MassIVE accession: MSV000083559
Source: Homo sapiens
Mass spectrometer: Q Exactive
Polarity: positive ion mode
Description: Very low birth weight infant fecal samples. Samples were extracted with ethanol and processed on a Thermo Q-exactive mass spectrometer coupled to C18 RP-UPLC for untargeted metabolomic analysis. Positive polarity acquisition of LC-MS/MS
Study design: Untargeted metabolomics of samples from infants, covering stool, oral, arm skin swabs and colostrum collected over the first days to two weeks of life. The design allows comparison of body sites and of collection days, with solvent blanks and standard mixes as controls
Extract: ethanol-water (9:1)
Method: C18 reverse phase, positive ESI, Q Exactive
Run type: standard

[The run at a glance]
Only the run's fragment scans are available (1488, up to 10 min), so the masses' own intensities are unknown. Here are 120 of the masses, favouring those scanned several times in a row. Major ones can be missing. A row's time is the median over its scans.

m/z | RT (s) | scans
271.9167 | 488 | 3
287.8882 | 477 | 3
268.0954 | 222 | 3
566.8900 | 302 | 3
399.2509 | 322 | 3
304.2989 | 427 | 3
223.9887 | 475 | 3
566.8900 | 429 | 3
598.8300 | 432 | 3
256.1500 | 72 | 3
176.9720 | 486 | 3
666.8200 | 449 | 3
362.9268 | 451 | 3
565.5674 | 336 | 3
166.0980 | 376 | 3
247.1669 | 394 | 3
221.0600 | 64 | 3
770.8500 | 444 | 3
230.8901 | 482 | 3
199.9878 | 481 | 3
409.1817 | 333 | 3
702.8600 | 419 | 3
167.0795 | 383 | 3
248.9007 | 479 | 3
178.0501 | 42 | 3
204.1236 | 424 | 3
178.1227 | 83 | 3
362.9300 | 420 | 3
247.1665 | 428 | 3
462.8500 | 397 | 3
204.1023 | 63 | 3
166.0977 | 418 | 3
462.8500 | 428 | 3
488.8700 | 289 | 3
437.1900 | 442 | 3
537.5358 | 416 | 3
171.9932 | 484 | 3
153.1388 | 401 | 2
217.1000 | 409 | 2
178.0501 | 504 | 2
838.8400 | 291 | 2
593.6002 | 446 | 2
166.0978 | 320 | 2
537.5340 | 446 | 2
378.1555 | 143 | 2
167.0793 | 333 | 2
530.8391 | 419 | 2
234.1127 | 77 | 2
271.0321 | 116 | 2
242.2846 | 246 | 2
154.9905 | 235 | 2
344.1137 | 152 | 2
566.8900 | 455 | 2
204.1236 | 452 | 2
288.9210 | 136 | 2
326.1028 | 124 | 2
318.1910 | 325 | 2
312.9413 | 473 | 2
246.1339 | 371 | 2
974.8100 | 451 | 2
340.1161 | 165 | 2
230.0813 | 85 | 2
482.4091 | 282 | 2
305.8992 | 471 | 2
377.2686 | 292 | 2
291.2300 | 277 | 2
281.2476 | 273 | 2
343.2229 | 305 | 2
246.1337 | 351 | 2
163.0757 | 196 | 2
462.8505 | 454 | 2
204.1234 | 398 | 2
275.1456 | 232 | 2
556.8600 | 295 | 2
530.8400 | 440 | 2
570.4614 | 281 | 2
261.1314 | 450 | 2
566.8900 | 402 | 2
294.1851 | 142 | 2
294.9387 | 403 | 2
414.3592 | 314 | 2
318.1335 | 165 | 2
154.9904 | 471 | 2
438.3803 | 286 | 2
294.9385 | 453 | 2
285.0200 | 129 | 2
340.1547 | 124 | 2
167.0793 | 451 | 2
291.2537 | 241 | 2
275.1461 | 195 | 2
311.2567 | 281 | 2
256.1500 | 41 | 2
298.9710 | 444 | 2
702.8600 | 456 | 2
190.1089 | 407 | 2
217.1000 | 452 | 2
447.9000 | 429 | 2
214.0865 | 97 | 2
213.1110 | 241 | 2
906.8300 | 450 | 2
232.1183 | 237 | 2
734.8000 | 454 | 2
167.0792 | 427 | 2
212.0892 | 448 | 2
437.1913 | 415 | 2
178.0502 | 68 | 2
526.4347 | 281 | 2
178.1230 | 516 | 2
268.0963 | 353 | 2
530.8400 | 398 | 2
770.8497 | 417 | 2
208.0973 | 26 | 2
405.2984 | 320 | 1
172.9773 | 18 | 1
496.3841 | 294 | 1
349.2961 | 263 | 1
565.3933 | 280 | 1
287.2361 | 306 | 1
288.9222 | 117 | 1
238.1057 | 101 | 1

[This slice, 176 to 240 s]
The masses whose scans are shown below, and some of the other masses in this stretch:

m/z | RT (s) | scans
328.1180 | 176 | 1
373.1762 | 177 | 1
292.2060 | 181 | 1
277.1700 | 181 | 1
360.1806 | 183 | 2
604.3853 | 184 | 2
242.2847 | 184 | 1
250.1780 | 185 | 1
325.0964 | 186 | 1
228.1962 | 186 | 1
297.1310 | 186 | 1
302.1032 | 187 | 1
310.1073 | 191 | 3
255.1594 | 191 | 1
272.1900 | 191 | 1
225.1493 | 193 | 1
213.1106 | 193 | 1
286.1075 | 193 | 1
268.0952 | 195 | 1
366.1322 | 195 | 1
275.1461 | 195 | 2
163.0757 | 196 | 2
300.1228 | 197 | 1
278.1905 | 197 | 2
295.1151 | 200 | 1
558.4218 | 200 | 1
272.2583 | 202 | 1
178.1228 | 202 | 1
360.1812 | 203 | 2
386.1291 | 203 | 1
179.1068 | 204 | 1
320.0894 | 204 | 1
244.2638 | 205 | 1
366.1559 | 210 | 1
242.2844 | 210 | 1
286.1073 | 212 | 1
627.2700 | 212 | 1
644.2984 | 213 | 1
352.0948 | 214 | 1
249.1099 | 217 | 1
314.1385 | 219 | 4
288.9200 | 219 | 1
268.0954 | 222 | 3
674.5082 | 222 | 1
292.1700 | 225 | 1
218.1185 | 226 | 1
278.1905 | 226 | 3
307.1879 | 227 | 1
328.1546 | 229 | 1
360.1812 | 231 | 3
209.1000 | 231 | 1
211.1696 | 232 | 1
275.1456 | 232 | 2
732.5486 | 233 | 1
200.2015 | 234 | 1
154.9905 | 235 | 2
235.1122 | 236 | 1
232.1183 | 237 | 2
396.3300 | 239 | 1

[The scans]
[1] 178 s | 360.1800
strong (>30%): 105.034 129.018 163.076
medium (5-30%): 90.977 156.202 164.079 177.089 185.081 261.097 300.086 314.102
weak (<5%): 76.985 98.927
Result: C20H26NO5+; most likely C20H22O5 as [M+NH4]+. No structure assigned. Estimated probability 0.91. Class: Benzene and substituted derivatives.
Peak assignments: 105.034 C7H5O+; 129.018 C5H5O4+; 163.076 C10H11O2+ (C10H15NO3 lost); 185.081 C9H13O4+ (C11H13NO lost)

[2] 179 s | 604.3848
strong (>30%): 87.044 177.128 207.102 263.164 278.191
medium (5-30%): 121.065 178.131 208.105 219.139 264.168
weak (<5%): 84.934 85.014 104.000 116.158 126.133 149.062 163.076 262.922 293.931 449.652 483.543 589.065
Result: The ion is C34H54NO8+. Estimated probability 0.98. Class: Benzene and substituted derivatives.
Peak assignments: 87.044 C4H7O2+; 121.065 C8H9O+; 163.076 C10H11O2+; 177.128 C12H17O+; 207.102 C12H15O3+; 219.139 C14H19O2+; 263.164 C16H23O3+; 278.191 C20H24N+

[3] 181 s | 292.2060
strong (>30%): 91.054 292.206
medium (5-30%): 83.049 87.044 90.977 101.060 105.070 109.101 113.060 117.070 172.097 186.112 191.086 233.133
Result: The ion is C21H26N+. Estimated probability 0.99. Class: Dibenzocycloheptenes.
Peak assignments: 91.054 C7H7+; 105.070 C8H9+ (C13H17N lost); 109.101 C8H13+ (C13H13N lost); 117.070 C9H9+ (C12H17N lost); 191.086 C15H11+ (C6H15N lost); 233.133 C18H17+ (C3H9N lost); 292.206 C21H26N+ (precursor)

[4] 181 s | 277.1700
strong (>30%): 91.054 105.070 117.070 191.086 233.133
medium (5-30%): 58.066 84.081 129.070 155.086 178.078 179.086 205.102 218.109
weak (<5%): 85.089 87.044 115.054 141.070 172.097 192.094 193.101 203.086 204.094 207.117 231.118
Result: Tentative composition C19H21N2+. Estimated probability 0.81. Class: Dibenzocycloheptenes.
Peak assignments: 58.066 C3H8N+; 84.081 C5H10N+ (C14H11N lost); 91.054 C7H7+ (C12H14N2 lost); 105.070 C8H9+ (C11H12N2 lost); 117.070 C9H9+ (C10H12N2 lost); 129.070 C10H9+ (C9H12N2 lost); 155.086 C12H11+ (C7H10N2 lost); 179.086 C14H11+ (C5H10N2 lost); 191.086 C15H11+ (C4H10N2 lost); 205.102 C16H13+ (C3H8N2 lost); 218.109 C17H14+•; 233.133 C18H17+ (CH4N2 lost)

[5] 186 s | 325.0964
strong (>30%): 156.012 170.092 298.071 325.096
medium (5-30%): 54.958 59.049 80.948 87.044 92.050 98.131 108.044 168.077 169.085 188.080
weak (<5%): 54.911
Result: C13H17N4O4S+; most likely C13H16N4O4S as [M+H]+. No structure assigned. Estimated probability 0.95. Class: Benzene and substituted derivatives.
Possible structures for C13H16N4O4S [M+H]+ (probability): COc1cc(N(C)S(=O)(=O)c2ccc(N)cc2)nc(OC)n1 0.23; COc1cc(OC)nc(N(C)S(=O)(=O)c2ccc(N)cc2)n1 0.05; something else 0.72
Peak assignments: 59.049 C3H7O+; 87.044 C4H7O2+; 92.050 C6H6N+; 108.044 C6H6NO+; 156.012 C6H6NO2S+ (C7H11N3O2 lost); 168.077 C7H10N3O2+ (C6H7NO2S lost); 169.085 C7H11N3O2+•; 170.092 C7H12N3O2+ (C6H5NO2S lost); 325.096 C13H17N4O4S+ (precursor)

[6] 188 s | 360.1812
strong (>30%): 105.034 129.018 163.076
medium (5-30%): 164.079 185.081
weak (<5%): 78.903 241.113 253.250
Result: C20H26NO5+; most likely C20H22O5 as [M+NH4]+. No structure assigned. Estimated probability 0.93. Class: Benzene and substituted derivatives.
Peak assignments: 105.034 C7H5O+; 129.018 C5H5O4+; 163.076 C10H11O2+ (C10H15NO3 lost); 185.081 C9H13O4+ (C11H13NO lost)

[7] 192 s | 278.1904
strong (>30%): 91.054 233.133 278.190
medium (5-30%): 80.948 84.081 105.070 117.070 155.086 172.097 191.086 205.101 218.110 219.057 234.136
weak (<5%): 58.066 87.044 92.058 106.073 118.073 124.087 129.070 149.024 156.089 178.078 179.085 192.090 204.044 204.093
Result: The ion is C20H24N+. Estimated probability 1.00. Class: Dibenzocycloheptenes.
Peak assignments: 58.066 C3H8N+; 84.081 C5H10N+ (C15H14 lost); 91.054 C7H7+ (C13H17N lost); 105.070 C8H9+ (C12H15N lost); 117.070 C9H9+ (C11H15N lost); 129.070 C10H9+ (C10H15N lost); 155.086 C12H11+ (C8H13N lost); 179.085 C14H11+ (C6H13N lost); 191.086 C15H11+ (C5H13N lost); 205.101 C16H13+ (C4H11N lost); 218.110 C17H14+•; 233.133 C18H17+ (C2H7N lost); 278.190 C20H24N+ (precursor)

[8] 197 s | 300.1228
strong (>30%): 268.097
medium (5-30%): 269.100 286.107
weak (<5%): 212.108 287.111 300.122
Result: C17H18NO4+; most likely C17H17NO4 as [M+H]+. No structure assigned. Estimated probability 0.99. Class: Coumarins and derivatives.
Possible structures for C17H17NO4 [M+H]+ (probability): COC(=O)c1cc2cc3c4c(c2oc1=O)CCCN4CCC3 (in silico) 0.20; something else 0.80
Peak assignments: 268.097 C16H14NO3+ (CH4O lost); 286.107 C16H16NO4+ (CH2 lost); 300.122 C17H18NO4+ (precursor)

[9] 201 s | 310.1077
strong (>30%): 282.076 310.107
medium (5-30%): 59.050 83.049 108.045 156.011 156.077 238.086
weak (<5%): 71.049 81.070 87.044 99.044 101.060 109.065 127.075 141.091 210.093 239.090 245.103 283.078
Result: Tentative composition C18H16NO4+. Estimated probability 0.57.
Possible structures for C18H15NO4 [M+H]+ (probability): ethyl 4-(1,3-dioxo-4H-isoquinolin-2-yl)benzoate, CCOC(=O)c1ccc(N2C(=O)Cc3ccccc3C2=O)cc1 0.08; ethyl 4-[(2-oxochromen-4-yl)amino]benzoate, CCOC(=O)c1ccc(Nc2cc(=O)oc3ccccc23)cc1 0.03; something else 0.89
Peak assignments: 59.050 C3H7O+; 71.049 C4H7O+; 81.070 C6H9+; 83.049 C5H7O+; 87.044 C4H7O2+; 99.044 C5H7O2+; 101.060 C5H9O2+; 108.045 C6H6NO+; 109.065 C7H9O+; 210.093 C14H12NO+ (C4H4O3 lost); 238.086 C15H12NO2+ (C3H4O2 lost); 282.076 C16H12NO4+ (C2H4 lost); 310.107 C18H16NO4+ (precursor)

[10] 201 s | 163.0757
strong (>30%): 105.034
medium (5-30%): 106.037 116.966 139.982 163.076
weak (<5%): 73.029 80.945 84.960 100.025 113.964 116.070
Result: The ion is C10H11O2+. Possibly formed in the source. Estimated probability 1.00.
Peak assignments: 105.034 C7H5O+ (C3H6O lost); 163.076 C10H11O2+ (precursor)

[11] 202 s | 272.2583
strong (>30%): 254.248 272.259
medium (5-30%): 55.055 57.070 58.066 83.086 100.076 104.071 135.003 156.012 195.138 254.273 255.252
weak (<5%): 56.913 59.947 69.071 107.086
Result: The ion is C16H34NO2+. Estimated probability 1.00.
Peak assignments: 55.055 C4H7+; 57.070 C4H9+; 58.066 C3H8N+; 69.071 C5H9+; 83.086 C6H11+ (C10H23NO2 lost); 100.076 C5H10NO+ (C11H24O lost); 104.071 C4H10NO2+ (C12H24 lost); 107.086 C8H11+; 254.248 C16H32NO+ (H2O lost); 272.259 C16H34NO2+ (precursor)

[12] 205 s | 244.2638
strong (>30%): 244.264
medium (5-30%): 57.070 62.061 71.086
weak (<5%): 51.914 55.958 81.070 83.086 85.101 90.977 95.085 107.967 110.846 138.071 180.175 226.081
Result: C15H34NO+; most likely C15H33NO as [M+H]+. No structure assigned. Estimated probability 0.95.
Possible structures for C15H33NO [M+H]+ (probability): 2-(tridecan-2-ylamino)ethanol, CCCCCCCCCCCC(C)NCCO 0.15; something else 0.85
Peak assignments: 57.070 C4H9+ (C11H25NO lost); 62.061 C2H8NO+ (C13H26 lost); 71.086 C5H11+ (C10H23NO lost); 81.070 C6H9+; 83.086 C6H11+; 85.101 C6H13+ (C9H21NO lost); 95.085 C7H11+; 244.264 C15H34NO+ (precursor)

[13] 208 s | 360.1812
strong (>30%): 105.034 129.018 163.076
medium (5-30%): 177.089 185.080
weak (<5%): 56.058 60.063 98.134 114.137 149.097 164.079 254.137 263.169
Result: C20H26NO5+; most likely C20H22O5 as [M+NH4]+. No structure assigned. Estimated probability 0.91. Class: Benzene and substituted derivatives.
Peak assignments: 105.034 C7H5O+; 129.018 C5H5O4+; 149.097 C10H13O+; 163.076 C10H11O2+ (C10H15NO3 lost); 185.080 C9H13O4+ (C11H13NO lost)

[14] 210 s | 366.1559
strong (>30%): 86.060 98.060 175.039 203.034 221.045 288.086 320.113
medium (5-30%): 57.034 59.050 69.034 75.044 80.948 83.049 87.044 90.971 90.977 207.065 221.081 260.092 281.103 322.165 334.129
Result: Precursor loses CH4O to 334.129, C2H6O to 320.113. Fragments with one fitting formula: 87.044 C4H7O2+, 86.060 C4H8NO+, 75.044 C3H7O2+, 59.050 C3H7O+, 57.034 C3H5O+. Formula candidates: C18H24NO7+ 0.30.

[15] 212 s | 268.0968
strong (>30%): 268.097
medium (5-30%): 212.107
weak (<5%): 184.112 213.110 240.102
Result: The ion is C16H14NO3+. Estimated probability 0.99. Class: Coumarins and derivatives. Possibly formed in the source.
Peak assignments: 184.112 C13H14N+ (C3O3 lost); 212.107 C14H14NO+ (C2O2 lost); 240.102 C15H14NO2+ (CO lost); 268.097 C16H14NO3+ (precursor)

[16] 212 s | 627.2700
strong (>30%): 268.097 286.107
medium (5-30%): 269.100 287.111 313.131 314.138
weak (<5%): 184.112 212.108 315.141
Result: The ion is C36H39N2O8+. Estimated probability 0.99.
Peak assignments: 268.097 C16H14NO3+; 286.107 C16H16NO4+; 313.131 C15H21O7+; 314.138 C18H20NO4+

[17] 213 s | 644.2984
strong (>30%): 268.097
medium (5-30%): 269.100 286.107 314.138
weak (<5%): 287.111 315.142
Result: [2M+NH4]+ of C18H19NO4, probably Coumarin 314, CCOC(=O)c1cc2cc3c4c(c2oc1=O)CCCN4CCC3. Estimated probability 0.78. Class: Coumarins and derivatives. Another ion of the same compound would help confirm this.
Peak assignments: 268.097 C16H14NO3+ (piece *C(=O)c1cc2cc3c4c(c2oc1=O)CCCN4CCC3); 286.107 C16H16NO4+ (piece *OC(=O)c1cc2cc3c4c(c2oc1=O)CCCN4CCC3); 314.138 C18H20NO4+

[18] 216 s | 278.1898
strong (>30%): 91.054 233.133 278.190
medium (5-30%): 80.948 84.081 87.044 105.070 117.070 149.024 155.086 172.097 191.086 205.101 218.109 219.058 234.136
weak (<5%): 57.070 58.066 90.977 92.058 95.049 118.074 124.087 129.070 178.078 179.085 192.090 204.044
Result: The ion is C20H24N+. Estimated probability 1.00. Class: Dibenzocycloheptenes.
Peak assignments: 58.066 C3H8N+; 84.081 C5H10N+ (C15H14 lost); 91.054 C7H7+ (C13H17N lost); 105.070 C8H9+ (C12H15N lost); 117.070 C9H9+ (C11H15N lost); 129.070 C10H9+ (C10H15N lost); 155.086 C12H11+ (C8H13N lost); 179.085 C14H11+ (C6H13N lost); 191.086 C15H11+ (C5H13N lost); 205.101 C16H13+ (C4H11N lost); 218.109 C17H14+•; 233.133 C18H17+ (C2H7N lost); 278.190 C20H24N+ (precursor)

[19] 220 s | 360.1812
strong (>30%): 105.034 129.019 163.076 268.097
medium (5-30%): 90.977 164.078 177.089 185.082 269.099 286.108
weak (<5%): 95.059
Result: The ion is C20H26NO5+. Estimated probability 0.97. Class: Benzene and substituted derivatives.
Peak assignments: 105.034 C7H5O+; 129.019 C5H5O4+; 163.076 C10H11O2+ (C10H15NO3 lost); 185.082 C9H13O4+ (C11H13NO lost); 286.108 C16H16NO4+ (C4H10O lost)

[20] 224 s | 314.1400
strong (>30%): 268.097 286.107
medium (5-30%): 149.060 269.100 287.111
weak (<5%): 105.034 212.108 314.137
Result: Coumarin 314, CCOC(=O)c1cc2cc3c4c(c2oc1=O)CCCN4CCC3; C18H19NO4, [M+H]+. No standard was run. Estimated probability 0.95. Class: Coumarins and derivatives.
Possible structures for C18H19NO4 [M+H]+ (probability): Coumarin 314, CCOC(=O)c1cc2cc3c4c(c2oc1=O)CCCN4CCC3 0.95; something else 0.05
Peak assignments: 149.060 C9H9O2+ (C9H11NO2 lost); 268.097 C16H14NO3+ (C2H6O lost); 286.107 C16H16NO4+ (C2H4 lost); 314.137 C18H20NO4+ (precursor)

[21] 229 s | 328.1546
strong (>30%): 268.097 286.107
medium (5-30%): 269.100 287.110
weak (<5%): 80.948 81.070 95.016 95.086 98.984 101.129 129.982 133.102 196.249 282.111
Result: C19H22NO4+; most likely C19H21NO4 as [M+H]+. No structure assigned. Estimated probability 0.98.
Possible structures for C19H21NO4 [M+H]+ (probability): CC(C)OC(=O)c1cc2cc3c4c(c2oc1=O)CCCN4CCC3 0.46; CCCOC(=O)c1cc2cc3c4c(c2oc1=O)CCCN4CCC3 (in silico) 0.03; something else 0.51
Peak assignments: 268.097 C16H14NO3+ (C3H8O lost); 286.107 C16H16NO4+ (C3H6 lost)

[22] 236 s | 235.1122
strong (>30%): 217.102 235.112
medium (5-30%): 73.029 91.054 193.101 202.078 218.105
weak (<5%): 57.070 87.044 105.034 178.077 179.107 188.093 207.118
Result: The ion is C17H15O+. Estimated probability 1.00.
Peak assignments: 91.054 C7H7+ (C10H8O lost); 193.101 C15H13+ (C2H2O lost); 217.102 C17H13+ (H2O lost); 235.112 C17H15O+ (precursor)

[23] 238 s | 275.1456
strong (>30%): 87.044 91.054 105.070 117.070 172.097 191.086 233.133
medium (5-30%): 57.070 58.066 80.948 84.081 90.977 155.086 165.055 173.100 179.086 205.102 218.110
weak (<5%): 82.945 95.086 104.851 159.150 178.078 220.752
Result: Fragments with one fitting formula: 155.086 C12H11+, 117.070 C9H9+, 105.070 C8H9+, 91.054 C7H7+, 58.066 C3H8N+, 57.070 C4H9+. Often a marker: 91.054 (benzyl or tropylium); isomers are possible.

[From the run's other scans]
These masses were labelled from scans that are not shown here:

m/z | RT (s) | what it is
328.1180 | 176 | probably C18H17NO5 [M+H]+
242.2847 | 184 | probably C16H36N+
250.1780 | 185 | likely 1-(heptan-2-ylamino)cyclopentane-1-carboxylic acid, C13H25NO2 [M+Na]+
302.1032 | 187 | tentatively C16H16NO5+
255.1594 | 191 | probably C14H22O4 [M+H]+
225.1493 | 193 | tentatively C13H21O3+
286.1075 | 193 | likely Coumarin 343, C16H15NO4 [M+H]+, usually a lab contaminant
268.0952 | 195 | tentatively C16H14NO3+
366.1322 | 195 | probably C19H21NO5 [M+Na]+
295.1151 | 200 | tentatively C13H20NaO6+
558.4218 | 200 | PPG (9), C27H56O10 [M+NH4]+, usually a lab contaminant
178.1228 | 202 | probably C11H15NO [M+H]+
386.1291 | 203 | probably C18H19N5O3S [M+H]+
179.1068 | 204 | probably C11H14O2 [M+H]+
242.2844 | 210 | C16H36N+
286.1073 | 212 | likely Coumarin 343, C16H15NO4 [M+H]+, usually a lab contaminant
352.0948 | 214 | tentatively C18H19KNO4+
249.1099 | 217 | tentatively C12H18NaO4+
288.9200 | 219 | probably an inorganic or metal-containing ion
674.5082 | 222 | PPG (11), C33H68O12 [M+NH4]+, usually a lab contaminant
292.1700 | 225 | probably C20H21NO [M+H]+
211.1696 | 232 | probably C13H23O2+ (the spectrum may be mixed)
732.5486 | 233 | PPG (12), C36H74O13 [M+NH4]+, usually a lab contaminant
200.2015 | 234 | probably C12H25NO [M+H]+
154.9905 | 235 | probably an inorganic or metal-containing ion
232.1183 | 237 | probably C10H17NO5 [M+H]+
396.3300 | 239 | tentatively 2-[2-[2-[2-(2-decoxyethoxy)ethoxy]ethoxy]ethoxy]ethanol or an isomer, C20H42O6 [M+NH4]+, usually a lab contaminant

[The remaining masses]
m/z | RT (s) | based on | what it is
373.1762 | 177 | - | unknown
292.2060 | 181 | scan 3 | C21H26N+
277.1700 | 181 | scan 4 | tentatively C19H21N2+
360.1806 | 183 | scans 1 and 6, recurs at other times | probably C20H22O5 [M+NH4]+ (perhaps background, or a peak's tail)
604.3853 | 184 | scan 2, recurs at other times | C34H54NO8+ (perhaps background, or a peak's tail)
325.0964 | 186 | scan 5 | probably C13H16N4O4S [M+H]+
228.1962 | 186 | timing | probably [M+H]+ of the molecule that gives 250.1780 (C13H25NO2)
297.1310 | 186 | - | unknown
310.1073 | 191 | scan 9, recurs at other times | tentatively C18H16NO4+ (perhaps background, or a peak's tail)
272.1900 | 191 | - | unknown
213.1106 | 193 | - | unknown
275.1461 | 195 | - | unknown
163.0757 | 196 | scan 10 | C10H11O2+
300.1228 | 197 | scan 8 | probably C17H17NO4 [M+H]+
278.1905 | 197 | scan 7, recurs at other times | C20H24N+ (perhaps background, or a peak's tail)
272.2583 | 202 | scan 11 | C16H34NO2+
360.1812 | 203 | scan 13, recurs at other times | probably C20H22O5 [M+NH4]+ (perhaps background, or a peak's tail)
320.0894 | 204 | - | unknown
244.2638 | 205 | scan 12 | probably C15H33NO [M+H]+
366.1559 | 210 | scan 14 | unknown
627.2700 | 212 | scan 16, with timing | probably [2M+H]+ of the molecule that gives 644.2984 (likely Coumarin 314), usually a lab contaminant
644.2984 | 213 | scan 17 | likely Coumarin 314, C18H19NO4 [2M+NH4]+, usually a lab contaminant
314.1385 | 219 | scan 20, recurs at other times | Coumarin 314, C18H19NO4 [M+H]+, usually a lab contaminant (perhaps background, or a peak's tail)
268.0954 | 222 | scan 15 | C16H14NO3+
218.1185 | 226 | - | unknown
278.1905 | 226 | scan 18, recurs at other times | C20H24N+ (perhaps background, or a peak's tail)
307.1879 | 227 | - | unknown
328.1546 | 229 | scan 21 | probably C19H21NO4 [M+H]+
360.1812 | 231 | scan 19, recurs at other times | C20H26NO5+ (perhaps background, or a peak's tail)
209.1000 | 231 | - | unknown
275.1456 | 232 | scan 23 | unknown
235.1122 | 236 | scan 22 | C17H15O+

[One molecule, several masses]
- At 185 s, 2 masses probably come from one molecule, likely 1-(heptan-2-ylamino)cyclopentane-1-carboxylic acid (C13H25NO2): 250.1780 [M+Na]+ and 228.1962 [M+H]+.
- At 213 s, 2 masses probably come from one molecule, likely Coumarin 314 (C18H19NO4), usually a lab contaminant: 644.2984 [2M+NH4]+ and 627.2700 [2M+H]+.